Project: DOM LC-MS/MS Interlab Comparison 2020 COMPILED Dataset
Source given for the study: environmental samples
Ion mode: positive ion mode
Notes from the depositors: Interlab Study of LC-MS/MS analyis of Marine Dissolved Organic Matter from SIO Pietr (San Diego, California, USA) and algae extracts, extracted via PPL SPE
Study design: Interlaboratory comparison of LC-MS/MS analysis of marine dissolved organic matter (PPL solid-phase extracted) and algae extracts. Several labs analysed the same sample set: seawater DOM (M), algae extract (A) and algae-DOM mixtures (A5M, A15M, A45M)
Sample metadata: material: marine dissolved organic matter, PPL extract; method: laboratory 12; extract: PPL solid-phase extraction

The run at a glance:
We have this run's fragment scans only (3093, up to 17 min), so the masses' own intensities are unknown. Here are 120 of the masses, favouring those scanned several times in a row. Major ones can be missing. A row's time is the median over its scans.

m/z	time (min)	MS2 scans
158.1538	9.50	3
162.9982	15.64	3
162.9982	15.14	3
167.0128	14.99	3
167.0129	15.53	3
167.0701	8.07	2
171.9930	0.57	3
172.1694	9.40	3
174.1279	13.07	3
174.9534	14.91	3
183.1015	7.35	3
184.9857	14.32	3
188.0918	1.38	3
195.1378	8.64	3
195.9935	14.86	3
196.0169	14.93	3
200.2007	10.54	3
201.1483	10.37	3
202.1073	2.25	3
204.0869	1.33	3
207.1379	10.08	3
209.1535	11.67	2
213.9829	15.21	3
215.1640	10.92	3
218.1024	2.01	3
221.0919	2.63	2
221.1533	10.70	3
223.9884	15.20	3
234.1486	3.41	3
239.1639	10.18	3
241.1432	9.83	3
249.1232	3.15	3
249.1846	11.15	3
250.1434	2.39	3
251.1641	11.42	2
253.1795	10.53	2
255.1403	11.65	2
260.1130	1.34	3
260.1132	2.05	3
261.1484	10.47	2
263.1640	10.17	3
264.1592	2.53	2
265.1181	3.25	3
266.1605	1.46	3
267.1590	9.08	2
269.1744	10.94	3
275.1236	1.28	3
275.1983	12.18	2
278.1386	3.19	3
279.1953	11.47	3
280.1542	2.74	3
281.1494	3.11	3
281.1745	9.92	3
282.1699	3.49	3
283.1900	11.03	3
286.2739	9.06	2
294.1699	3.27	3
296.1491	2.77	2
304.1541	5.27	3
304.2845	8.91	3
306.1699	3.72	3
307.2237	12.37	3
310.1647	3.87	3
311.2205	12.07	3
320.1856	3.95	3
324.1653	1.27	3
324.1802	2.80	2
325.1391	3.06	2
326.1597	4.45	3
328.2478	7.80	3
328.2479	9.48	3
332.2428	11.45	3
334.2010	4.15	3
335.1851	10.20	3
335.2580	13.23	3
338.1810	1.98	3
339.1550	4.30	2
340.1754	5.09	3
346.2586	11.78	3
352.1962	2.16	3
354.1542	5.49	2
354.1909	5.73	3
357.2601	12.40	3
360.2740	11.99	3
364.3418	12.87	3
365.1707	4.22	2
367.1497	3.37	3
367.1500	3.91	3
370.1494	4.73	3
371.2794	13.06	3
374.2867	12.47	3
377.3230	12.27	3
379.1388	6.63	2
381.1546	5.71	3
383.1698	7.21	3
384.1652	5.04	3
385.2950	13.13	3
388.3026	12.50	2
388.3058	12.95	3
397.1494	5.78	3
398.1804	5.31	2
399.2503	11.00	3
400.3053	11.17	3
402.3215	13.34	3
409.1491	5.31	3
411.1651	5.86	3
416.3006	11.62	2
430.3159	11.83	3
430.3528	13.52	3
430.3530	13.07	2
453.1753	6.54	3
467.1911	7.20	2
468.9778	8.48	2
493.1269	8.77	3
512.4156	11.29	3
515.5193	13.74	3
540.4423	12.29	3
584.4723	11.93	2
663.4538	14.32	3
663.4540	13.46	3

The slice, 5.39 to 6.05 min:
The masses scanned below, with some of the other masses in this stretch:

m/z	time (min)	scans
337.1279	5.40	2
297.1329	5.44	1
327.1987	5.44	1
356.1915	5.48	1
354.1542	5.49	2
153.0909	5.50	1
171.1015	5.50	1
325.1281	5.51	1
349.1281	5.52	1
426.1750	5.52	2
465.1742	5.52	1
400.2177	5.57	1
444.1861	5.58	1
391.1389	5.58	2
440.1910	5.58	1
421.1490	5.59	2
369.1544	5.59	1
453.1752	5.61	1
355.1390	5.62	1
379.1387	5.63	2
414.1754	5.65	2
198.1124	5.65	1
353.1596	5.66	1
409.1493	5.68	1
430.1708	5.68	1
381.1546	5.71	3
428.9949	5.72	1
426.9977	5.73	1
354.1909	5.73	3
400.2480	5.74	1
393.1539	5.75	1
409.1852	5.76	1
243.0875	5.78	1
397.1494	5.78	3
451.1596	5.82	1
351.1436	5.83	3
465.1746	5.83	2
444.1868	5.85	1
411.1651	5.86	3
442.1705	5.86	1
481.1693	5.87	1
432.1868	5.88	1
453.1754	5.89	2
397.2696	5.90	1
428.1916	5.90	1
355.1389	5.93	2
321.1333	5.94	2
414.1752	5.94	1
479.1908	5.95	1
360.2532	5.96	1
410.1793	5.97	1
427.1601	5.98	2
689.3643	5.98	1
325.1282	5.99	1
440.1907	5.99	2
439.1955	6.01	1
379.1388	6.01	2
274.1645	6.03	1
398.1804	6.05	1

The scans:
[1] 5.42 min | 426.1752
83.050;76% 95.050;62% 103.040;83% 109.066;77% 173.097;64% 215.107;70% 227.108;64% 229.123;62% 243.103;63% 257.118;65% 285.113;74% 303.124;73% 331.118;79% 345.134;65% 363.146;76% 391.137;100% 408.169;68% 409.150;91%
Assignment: Ion formula probably C20H28NO9+. Another ion of the same compound would help confirm this. (p = 0.70).
Peaks: 83.050 C5H7O+; 95.050 C6H7O+; 103.040 C4H7O3+; 109.066 C7H9O+; 173.097 C12H13O+; 215.107 C14H15O2+; 227.108 C15H15O2+; 229.123 C15H17O2+; 243.103 C15H15O3+; 257.118 C16H17O3+; 285.113 C17H17O4+; 303.124 C17H19O5+; 331.118 C18H19O6+; 345.134 C19H21O6+; 363.146 C19H23O7+; 409.150 C20H25O9+

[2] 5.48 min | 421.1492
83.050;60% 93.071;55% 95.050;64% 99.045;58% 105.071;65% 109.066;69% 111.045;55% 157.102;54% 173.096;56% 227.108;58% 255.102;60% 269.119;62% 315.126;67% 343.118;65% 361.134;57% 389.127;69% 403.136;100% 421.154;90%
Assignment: C21H25O9+; most likely C21H24O9 as [M+H]+. No structure assigned. (p = 0.95).
Peaks: 83.050 C5H7O+; 93.071 C7H9+; 95.050 C6H7O+; 99.045 C5H7O2+; 105.071 C8H9+; 109.066 C7H9O+; 111.045 C6H7O2+; 157.102 C12H13+; 173.096 C12H13O+; 227.108 C15H15O2+; 255.102 C16H15O3+; 269.119 C17H17O3+; 343.118 C19H19O6+; 421.154 precursor

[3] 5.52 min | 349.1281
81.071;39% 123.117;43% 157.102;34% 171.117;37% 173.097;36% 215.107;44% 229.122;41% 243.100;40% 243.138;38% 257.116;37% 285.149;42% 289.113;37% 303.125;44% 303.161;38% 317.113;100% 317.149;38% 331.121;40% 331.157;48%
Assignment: C18H21O7+; most likely C18H20O7 as [M+H]+. No structure assigned. (p = 0.85).
Peaks: 81.071 C6H9+; 123.117 C9H15+; 157.102 C12H13+; 171.117 C13H15+; 173.097 C12H13O+; 215.107 C14H15O2+; 303.125 C17H19O5+

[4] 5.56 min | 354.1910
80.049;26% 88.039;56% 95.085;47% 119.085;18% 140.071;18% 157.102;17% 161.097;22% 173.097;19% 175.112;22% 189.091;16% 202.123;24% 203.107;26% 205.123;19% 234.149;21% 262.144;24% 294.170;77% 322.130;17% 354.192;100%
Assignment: C18H28NO6+; most likely C18H27NO6 as [M+H]+. No structure assigned. (p = 0.87).
Peaks: 80.049 C5H6N+; 88.039 C3H6NO2+; 140.071 C7H10NO2+; 157.102 C12H13+; 161.097 C11H13O+; 173.097 C12H13O+; 175.112 C12H15O+; 189.091 C12H13O2+; 202.123 C13H16NO+; 203.107 C13H15O2+; 205.123 C13H17O2+; 234.149 C14H20NO2+; 294.170 C16H24NO4+; 354.192 precursor

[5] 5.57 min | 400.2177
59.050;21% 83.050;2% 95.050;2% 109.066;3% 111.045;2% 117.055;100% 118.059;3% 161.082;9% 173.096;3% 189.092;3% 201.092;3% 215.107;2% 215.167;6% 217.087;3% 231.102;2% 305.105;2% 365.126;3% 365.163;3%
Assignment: [M+NH4]+ of C16H30O10; best candidate, uncertain: COC(=O)COCCOCCOCCOCCOCCOCC(=O)OC. (p = 0.57).
Peaks: 59.050 C3H7O+; 117.055 C5H9O3+; 161.082 C7H13O4+
Structure candidates for C16H30O10 [M+NH4]+, most likely first: COC(=O)COCCOCCOCCOCCOCCOCC(=O)OC 57%; other 43%

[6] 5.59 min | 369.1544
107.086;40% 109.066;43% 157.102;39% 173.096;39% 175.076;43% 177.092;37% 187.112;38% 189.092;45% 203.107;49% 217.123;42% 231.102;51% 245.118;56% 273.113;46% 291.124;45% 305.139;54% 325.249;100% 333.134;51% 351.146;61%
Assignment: C18H25O8+; most likely C18H24O8 as [M+H]+. No structure assigned. (p = 0.98).
Peaks: 107.086 C8H11+; 109.066 C7H9O+; 157.102 C12H13+; 173.096 C12H13O+; 175.076 C11H11O2+; 177.092 C11H13O2+; 187.112 C13H15O+; 189.092 C12H13O2+; 203.107 C13H15O2+; 217.123 C14H17O2+; 231.102 C14H15O3+; 245.118 C15H17O3+; 273.113 C16H17O4+; 291.124 C16H19O5+; 305.139 C17H21O5+; 333.134 C18H21O6+; 351.146 C18H23O7+

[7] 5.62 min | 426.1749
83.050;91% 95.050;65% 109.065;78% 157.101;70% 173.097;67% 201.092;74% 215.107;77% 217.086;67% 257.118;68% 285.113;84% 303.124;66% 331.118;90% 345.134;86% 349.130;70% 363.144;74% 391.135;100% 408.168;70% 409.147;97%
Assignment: Composition C20H28NO9+; not identified further. (p = 0.99).
Peaks: 83.050 C5H7O+; 95.050 C6H7O+; 109.065 C7H9O+; 157.101 C12H13+; 173.097 C12H13O+; 201.092 C13H13O2+; 215.107 C14H15O2+; 217.086 C13H13O3+; 257.118 C16H17O3+; 285.113 C17H17O4+; 303.124 C17H19O5+; 331.118 C18H19O6+; 345.134 C19H21O6+; 349.130 C18H21O7+; 363.144 C19H23O7+; 408.168 C20H26NO8+

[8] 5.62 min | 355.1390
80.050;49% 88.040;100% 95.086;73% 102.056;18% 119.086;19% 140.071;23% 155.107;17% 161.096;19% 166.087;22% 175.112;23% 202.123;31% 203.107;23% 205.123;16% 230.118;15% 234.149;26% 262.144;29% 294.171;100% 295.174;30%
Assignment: Ion formula probably C17H23O8+. Another ion of the same compound would help confirm this. Some main peaks are unassigned, so the spectrum may be mixed.

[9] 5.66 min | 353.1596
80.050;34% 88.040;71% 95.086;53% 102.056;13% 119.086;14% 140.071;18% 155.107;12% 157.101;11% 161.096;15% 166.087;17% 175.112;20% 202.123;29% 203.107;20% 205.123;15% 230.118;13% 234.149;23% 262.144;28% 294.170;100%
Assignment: Ion formula probably C18H25O7+. Another ion of the same compound would help confirm this. Some main peaks are unassigned, so the spectrum may be mixed.

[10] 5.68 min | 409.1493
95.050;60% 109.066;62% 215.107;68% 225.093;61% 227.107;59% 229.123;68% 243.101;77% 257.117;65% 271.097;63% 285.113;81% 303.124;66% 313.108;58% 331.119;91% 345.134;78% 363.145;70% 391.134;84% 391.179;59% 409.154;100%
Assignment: Ion formula probably C20H25O9+. (p = 0.52).
Peaks: 95.050 C6H7O+; 109.066 C7H9O+; 215.107 C14H15O2+; 225.093 C15H13O2+; 227.107 C15H15O2+; 229.123 C15H17O2+; 271.097 C16H15O4+; 285.113 C17H17O4+; 303.124 C17H19O5+; 313.108 C18H17O5+; 331.119 C18H19O6+; 345.134 C19H21O6+; 363.145 C19H23O7+; 409.154 precursor

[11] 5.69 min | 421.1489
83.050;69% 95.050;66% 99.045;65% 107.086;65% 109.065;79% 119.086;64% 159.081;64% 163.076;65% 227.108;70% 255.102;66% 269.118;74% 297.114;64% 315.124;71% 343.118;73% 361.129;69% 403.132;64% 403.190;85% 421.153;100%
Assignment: C21H25O9+; most likely C21H24O9 as [M+H]+. No structure assigned. (p = 0.86).
Peaks: 83.050 C5H7O+; 95.050 C6H7O+; 99.045 C5H7O2+; 107.086 C8H11+; 109.065 C7H9O+; 119.086 C9H11+; 159.081 C11H11O+; 163.076 C10H11O2+; 227.108 C15H15O2+; 255.102 C16H15O3+; 269.118 C17H17O3+; 297.114 C18H17O4+; 315.124 C18H19O5+; 361.129 C19H21O7+; 421.153 precursor

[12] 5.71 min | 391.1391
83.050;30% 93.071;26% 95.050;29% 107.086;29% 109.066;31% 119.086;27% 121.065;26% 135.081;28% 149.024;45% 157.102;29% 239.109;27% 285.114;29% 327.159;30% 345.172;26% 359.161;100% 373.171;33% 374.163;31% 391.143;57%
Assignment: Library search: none. Formula: undetermined. Fragments with one fitting formula: 157.102 C12H13+, 121.065 C8H9O+, 119.086 C9H11+, 109.066 C7H9O+, 107.086 C8H11+, 95.050 C6H7O+, 93.071 C7H9+, 83.050 C5H7O+.

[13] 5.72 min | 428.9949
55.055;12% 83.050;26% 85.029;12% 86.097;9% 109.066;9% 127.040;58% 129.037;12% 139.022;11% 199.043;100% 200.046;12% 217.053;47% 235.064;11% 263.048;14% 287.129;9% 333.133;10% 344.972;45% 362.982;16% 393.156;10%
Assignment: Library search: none. Formula: undetermined. Fragments with one fitting formula: 127.040 C6H7O3+, 109.066 C7H9O+, 86.097 C5H12N+, 85.029 C4H5O2+, 83.050 C5H7O+.

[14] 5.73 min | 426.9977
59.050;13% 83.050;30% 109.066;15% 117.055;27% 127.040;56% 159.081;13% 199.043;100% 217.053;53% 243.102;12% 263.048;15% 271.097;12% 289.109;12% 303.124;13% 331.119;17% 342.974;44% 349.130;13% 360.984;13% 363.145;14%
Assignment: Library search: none. Formula: undetermined. Fragments with one fitting formula: 127.040 C6H7O3+, 117.055 C5H9O3+, 109.066 C7H9O+, 83.050 C5H7O+.

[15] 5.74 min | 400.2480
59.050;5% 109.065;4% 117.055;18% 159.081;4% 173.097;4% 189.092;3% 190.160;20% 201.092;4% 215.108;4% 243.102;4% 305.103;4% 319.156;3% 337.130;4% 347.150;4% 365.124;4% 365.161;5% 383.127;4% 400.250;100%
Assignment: Ion formula probably C24H34NO4+. (p = 0.82).
Peaks: 59.050 C3H7O+; 109.065 C7H9O+; 117.055 C5H9O3+; 159.081 C11H11O+; 173.097 C12H13O+; 189.092 C12H13O2+; 190.160 C13H20N+; 201.092 C13H13O2+; 215.108 C14H15O2+; 243.102 C15H15O3+; 400.250 precursor

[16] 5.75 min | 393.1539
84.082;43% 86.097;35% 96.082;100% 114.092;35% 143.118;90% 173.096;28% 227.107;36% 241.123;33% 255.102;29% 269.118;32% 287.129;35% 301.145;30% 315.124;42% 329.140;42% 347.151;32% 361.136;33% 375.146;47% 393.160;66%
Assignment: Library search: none. Formula: undetermined. Losses from the precursor: H2O to 375.146, CH2O2 to 347.151, CH2O2 + H2O to 329.140. Fragments with one fitting formula: 143.118 C7H15N2O+, 114.092 C6H12NO+, 96.082 C6H10N+, 86.097 C5H12N+, 84.082 C5H10N+. Often a marker: 86.097 (leucine or isoleucine immonium), 84.082 (lysine or pipecolate immonium); isomers are possible.

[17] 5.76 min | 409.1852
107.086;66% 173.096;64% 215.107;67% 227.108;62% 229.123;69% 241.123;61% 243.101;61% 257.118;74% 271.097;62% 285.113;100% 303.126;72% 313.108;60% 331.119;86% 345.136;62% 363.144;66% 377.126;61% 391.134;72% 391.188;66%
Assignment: C21H29O8+; most likely C21H28O8 as [M+H]+. No structure assigned. (p = 0.89).
Peaks: 107.086 C8H11+; 173.096 C12H13O+; 215.107 C14H15O2+; 227.108 C15H15O2+; 229.123 C15H17O2+; 241.123 C16H17O2+; 257.118 C16H17O3+; 313.108 C18H17O5+; 331.119 C18H19O6+; 345.136 C19H21O6+; 363.144 C19H23O7+

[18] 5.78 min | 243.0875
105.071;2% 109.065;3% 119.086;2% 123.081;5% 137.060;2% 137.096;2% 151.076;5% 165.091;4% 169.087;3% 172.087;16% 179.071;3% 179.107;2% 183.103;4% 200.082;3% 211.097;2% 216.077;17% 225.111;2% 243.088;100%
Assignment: [M+H]+ of C12H10N4O2; best candidate, uncertain: lumichrome, Cc1cc2nc3[nH]c(=O)[nH]c(=O)c3nc2cc1C. (p = 0.62). Likely class: Pteridines and derivatives.
Peaks: 105.071 C8H9+; 119.086 C9H11+; 137.060 C8H9O2+; 172.087 C10H10N3+; 179.071 C8H9N3O2+•; 200.082 C11H10N3O+; 216.077 C11H10N3O2+; 243.088 precursor
Structure candidates for C12H10N4O2 [M+H]+, most likely first: lumichrome, Cc1cc2nc3[nH]c(=O)[nH]c(=O)c3nc2cc1C 62%; 7,9-dimethyl-1H-benzo[g]pteridine-2,4-dione, Cc1cc(C)c2nc3[nH]c(=O)[nH]c(=O)c3nc2c1 3%; other 35%

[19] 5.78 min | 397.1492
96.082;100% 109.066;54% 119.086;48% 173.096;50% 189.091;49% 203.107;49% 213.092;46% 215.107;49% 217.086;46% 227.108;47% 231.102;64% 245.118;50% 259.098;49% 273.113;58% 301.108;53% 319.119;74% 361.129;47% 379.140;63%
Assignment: C19H25O9+; most likely C19H24O9 as [M+H]+. No structure assigned. (p = 0.90).
Peaks: 109.066 C7H9O+; 119.086 C9H11+; 173.096 C12H13O+; 189.091 C12H13O2+; 203.107 C13H15O2+; 213.092 C14H13O2+; 215.107 C14H15O2+; 217.086 C13H13O3+; 227.108 C15H15O2+; 231.102 C14H15O3+; 245.118 C15H17O3+; 259.098 C15H15O4+; 273.113 C16H17O4+; 301.108 C17H17O5+; 319.119 C17H19O6+; 361.129 C19H21O7+; 379.140 C19H23O8+

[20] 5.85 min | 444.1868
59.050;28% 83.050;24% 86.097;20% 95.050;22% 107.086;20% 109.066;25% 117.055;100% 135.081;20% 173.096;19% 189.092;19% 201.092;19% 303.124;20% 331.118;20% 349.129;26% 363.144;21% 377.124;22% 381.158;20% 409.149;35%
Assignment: Ion formula probably C20H30NO10+. Another ion of the same compound would help confirm this. (p = 0.77).
Peaks: 59.050 C3H7O+; 83.050 C5H7O+; 95.050 C6H7O+; 107.086 C8H11+; 109.066 C7H9O+; 117.055 C5H9O3+; 173.096 C12H13O+; 189.092 C12H13O2+; 201.092 C13H13O2+; 303.124 C17H19O5+; 331.118 C18H19O6+; 349.129 C18H21O7+; 363.144 C19H23O7+; 377.124 C19H21O8+

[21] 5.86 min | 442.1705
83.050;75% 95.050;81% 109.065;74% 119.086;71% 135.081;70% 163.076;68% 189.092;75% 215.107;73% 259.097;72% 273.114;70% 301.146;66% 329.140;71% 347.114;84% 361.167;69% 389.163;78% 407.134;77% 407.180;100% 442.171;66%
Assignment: Ion formula probably C20H28NO10+. (p = 0.50).
Peaks: 83.050 C5H7O+; 95.050 C6H7O+; 109.065 C7H9O+; 119.086 C9H11+; 163.076 C10H11O2+; 189.092 C12H13O2+; 215.107 C14H15O2+; 259.097 C15H15O4+; 273.114 C16H17O4+; 301.146 C18H21O4+; 329.140 C19H21O5+; 347.114 C18H19O7+; 407.134 C20H23O9+; 442.171 precursor

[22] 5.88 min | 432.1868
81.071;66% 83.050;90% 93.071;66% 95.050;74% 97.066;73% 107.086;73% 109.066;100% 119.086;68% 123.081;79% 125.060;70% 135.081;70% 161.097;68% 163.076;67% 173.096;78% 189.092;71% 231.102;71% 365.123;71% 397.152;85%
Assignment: Ion formula probably C19H30NO10+. Another ion of the same compound would help confirm this. (p = 0.70).
Peaks: 81.071 C6H9+; 83.050 C5H7O+; 93.071 C7H9+; 95.050 C6H7O+; 97.066 C6H9O+; 107.086 C8H11+; 109.066 C7H9O+; 119.086 C9H11+; 125.060 C7H9O2+; 161.097 C11H13O+; 163.076 C10H11O2+; 173.096 C12H13O+; 189.092 C12H13O2+; 231.102 C14H15O3+; 397.152 C19H25O9+

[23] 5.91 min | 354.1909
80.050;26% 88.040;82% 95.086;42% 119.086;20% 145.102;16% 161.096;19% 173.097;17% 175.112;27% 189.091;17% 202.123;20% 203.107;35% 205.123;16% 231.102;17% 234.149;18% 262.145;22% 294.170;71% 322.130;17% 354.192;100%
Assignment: C18H28NO6+; most likely C18H27NO6 as [M+H]+. No structure assigned. (p = 0.87).
Peaks: 80.050 C5H6N+; 88.040 C3H6NO2+; 95.086 C7H11+; 119.086 C9H11+; 161.096 C11H13O+; 173.097 C12H13O+; 175.112 C12H15O+; 189.091 C12H13O2+; 202.123 C13H16NO+; 203.107 C13H15O2+; 205.123 C13H17O2+; 234.149 C14H20NO2+; 262.145 C15H20NO3+; 294.170 C16H24NO4+; 354.192 precursor

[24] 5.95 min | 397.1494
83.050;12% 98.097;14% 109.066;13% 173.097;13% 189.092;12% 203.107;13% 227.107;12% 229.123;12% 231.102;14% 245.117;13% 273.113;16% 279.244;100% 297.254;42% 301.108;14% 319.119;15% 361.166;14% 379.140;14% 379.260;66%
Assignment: C19H25O9+; most likely C19H24O9 as [M+H]+. No structure assigned. (p = 0.90).
Peaks: 83.050 C5H7O+; 109.066 C7H9O+; 173.097 C12H13O+; 189.092 C12H13O2+; 203.107 C13H15O2+; 227.107 C15H15O2+; 229.123 C15H17O2+; 231.102 C14H15O3+; 273.113 C16H17O4+; 301.108 C17H17O5+; 319.119 C17H19O6+; 379.140 C19H23O8+

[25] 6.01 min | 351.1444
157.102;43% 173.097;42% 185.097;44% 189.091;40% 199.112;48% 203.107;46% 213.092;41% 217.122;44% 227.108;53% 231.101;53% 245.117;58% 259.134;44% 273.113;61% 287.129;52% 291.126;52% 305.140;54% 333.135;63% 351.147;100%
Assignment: C18H23O7+; most likely C18H22O7 as [M+H]+. No structure assigned. (p = 0.86).
Peaks: 157.102 C12H13+; 173.097 C12H13O+; 185.097 C13H13O+; 189.091 C12H13O2+; 199.112 C14H15O+; 203.107 C13H15O2+; 213.092 C14H13O2+; 227.108 C15H15O2+; 259.134 C16H19O3+; 273.113 C16H17O4+; 287.129 C17H19O4+; 305.140 C17H21O5+; 333.135 C18H21O6+; 351.147 precursor

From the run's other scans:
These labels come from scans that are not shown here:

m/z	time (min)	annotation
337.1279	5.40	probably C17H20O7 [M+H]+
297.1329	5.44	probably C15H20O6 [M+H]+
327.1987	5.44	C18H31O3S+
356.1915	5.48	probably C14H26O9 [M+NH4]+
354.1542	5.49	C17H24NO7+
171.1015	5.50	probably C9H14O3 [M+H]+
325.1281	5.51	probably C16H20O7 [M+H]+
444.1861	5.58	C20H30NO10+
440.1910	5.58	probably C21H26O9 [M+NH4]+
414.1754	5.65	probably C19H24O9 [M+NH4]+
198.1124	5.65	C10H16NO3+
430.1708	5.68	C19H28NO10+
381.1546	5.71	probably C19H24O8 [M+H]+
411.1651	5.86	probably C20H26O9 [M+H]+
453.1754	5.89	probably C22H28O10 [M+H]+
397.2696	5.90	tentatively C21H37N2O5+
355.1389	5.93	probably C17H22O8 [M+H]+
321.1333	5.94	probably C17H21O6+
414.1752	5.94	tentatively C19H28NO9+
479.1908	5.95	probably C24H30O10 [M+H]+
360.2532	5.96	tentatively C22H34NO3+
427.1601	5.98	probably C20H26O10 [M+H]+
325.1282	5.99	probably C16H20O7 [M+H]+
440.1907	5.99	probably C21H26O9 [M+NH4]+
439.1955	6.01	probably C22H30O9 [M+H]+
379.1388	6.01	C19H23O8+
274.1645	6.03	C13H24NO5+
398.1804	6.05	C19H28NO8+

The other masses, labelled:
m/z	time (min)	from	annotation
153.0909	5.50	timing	probably [M+H-H2O]+ of the molecule that gives 171.1015 (C9H14O3)
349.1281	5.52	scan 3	probably C18H20O7 [M+H]+
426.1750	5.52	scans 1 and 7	tentatively C20H28NO9+
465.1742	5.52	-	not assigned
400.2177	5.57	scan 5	tentatively COC(=O)COCCOCCOCCOCCOCCOCC(=O)OC, C16H30O10 [M+NH4]+, usually a lab contaminant
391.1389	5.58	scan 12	not assigned
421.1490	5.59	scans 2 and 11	probably C21H24O9 [M+H]+
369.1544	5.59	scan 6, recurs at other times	probably C18H24O8 [M+H]+ (perhaps background, or a peak's tail)
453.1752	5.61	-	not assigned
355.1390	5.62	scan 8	tentatively C17H23O8+ (the spectrum may be mixed)
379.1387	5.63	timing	probably [M+H-H2O]+ of the molecule that gives 414.1754 (C19H24O9)
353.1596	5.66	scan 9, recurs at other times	tentatively C18H25O7+ (the spectrum may be mixed) (perhaps background, or a peak's tail)
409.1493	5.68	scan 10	tentatively C20H25O9+
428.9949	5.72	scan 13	not assigned
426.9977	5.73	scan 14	not assigned
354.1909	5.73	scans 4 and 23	probably C18H27NO6 [M+H]+
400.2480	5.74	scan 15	tentatively C24H34NO4+
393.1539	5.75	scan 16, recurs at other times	not assigned (perhaps background, or a peak's tail)
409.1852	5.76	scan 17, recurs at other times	probably C21H28O8 [M+H]+ (perhaps background, or a peak's tail)
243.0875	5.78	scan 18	tentatively lumichrome, C12H10N4O2 [M+H]+
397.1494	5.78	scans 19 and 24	probably C19H24O9 [M+H]+
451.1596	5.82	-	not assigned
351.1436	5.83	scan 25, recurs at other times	probably C18H22O7 [M+H]+ (perhaps background, or a peak's tail)
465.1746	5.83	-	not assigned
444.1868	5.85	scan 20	tentatively C20H30NO10+
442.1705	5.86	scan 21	tentatively C20H28NO10+
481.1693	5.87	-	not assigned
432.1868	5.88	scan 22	tentatively C19H30NO10+
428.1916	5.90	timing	probably [M+NH4]+ of the molecule that gives 411.1651 (C20H26O9)
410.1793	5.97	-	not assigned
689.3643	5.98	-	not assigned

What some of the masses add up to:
- At 5.50 min, 2 masses probably come from one molecule, C9H14O3: 171.1015 [M+H]+ and 153.0909 [M+H-H2O]+.
- At 5.65 min, 2 masses probably come from one molecule, C19H24O9: 414.1754 [M+NH4]+ and 379.1387 [M+H-H2O]+.
- At 5.86 min, 2 masses probably come from one molecule, C20H26O9: 411.1651 [M+H]+ and 428.1916 [M+NH4]+.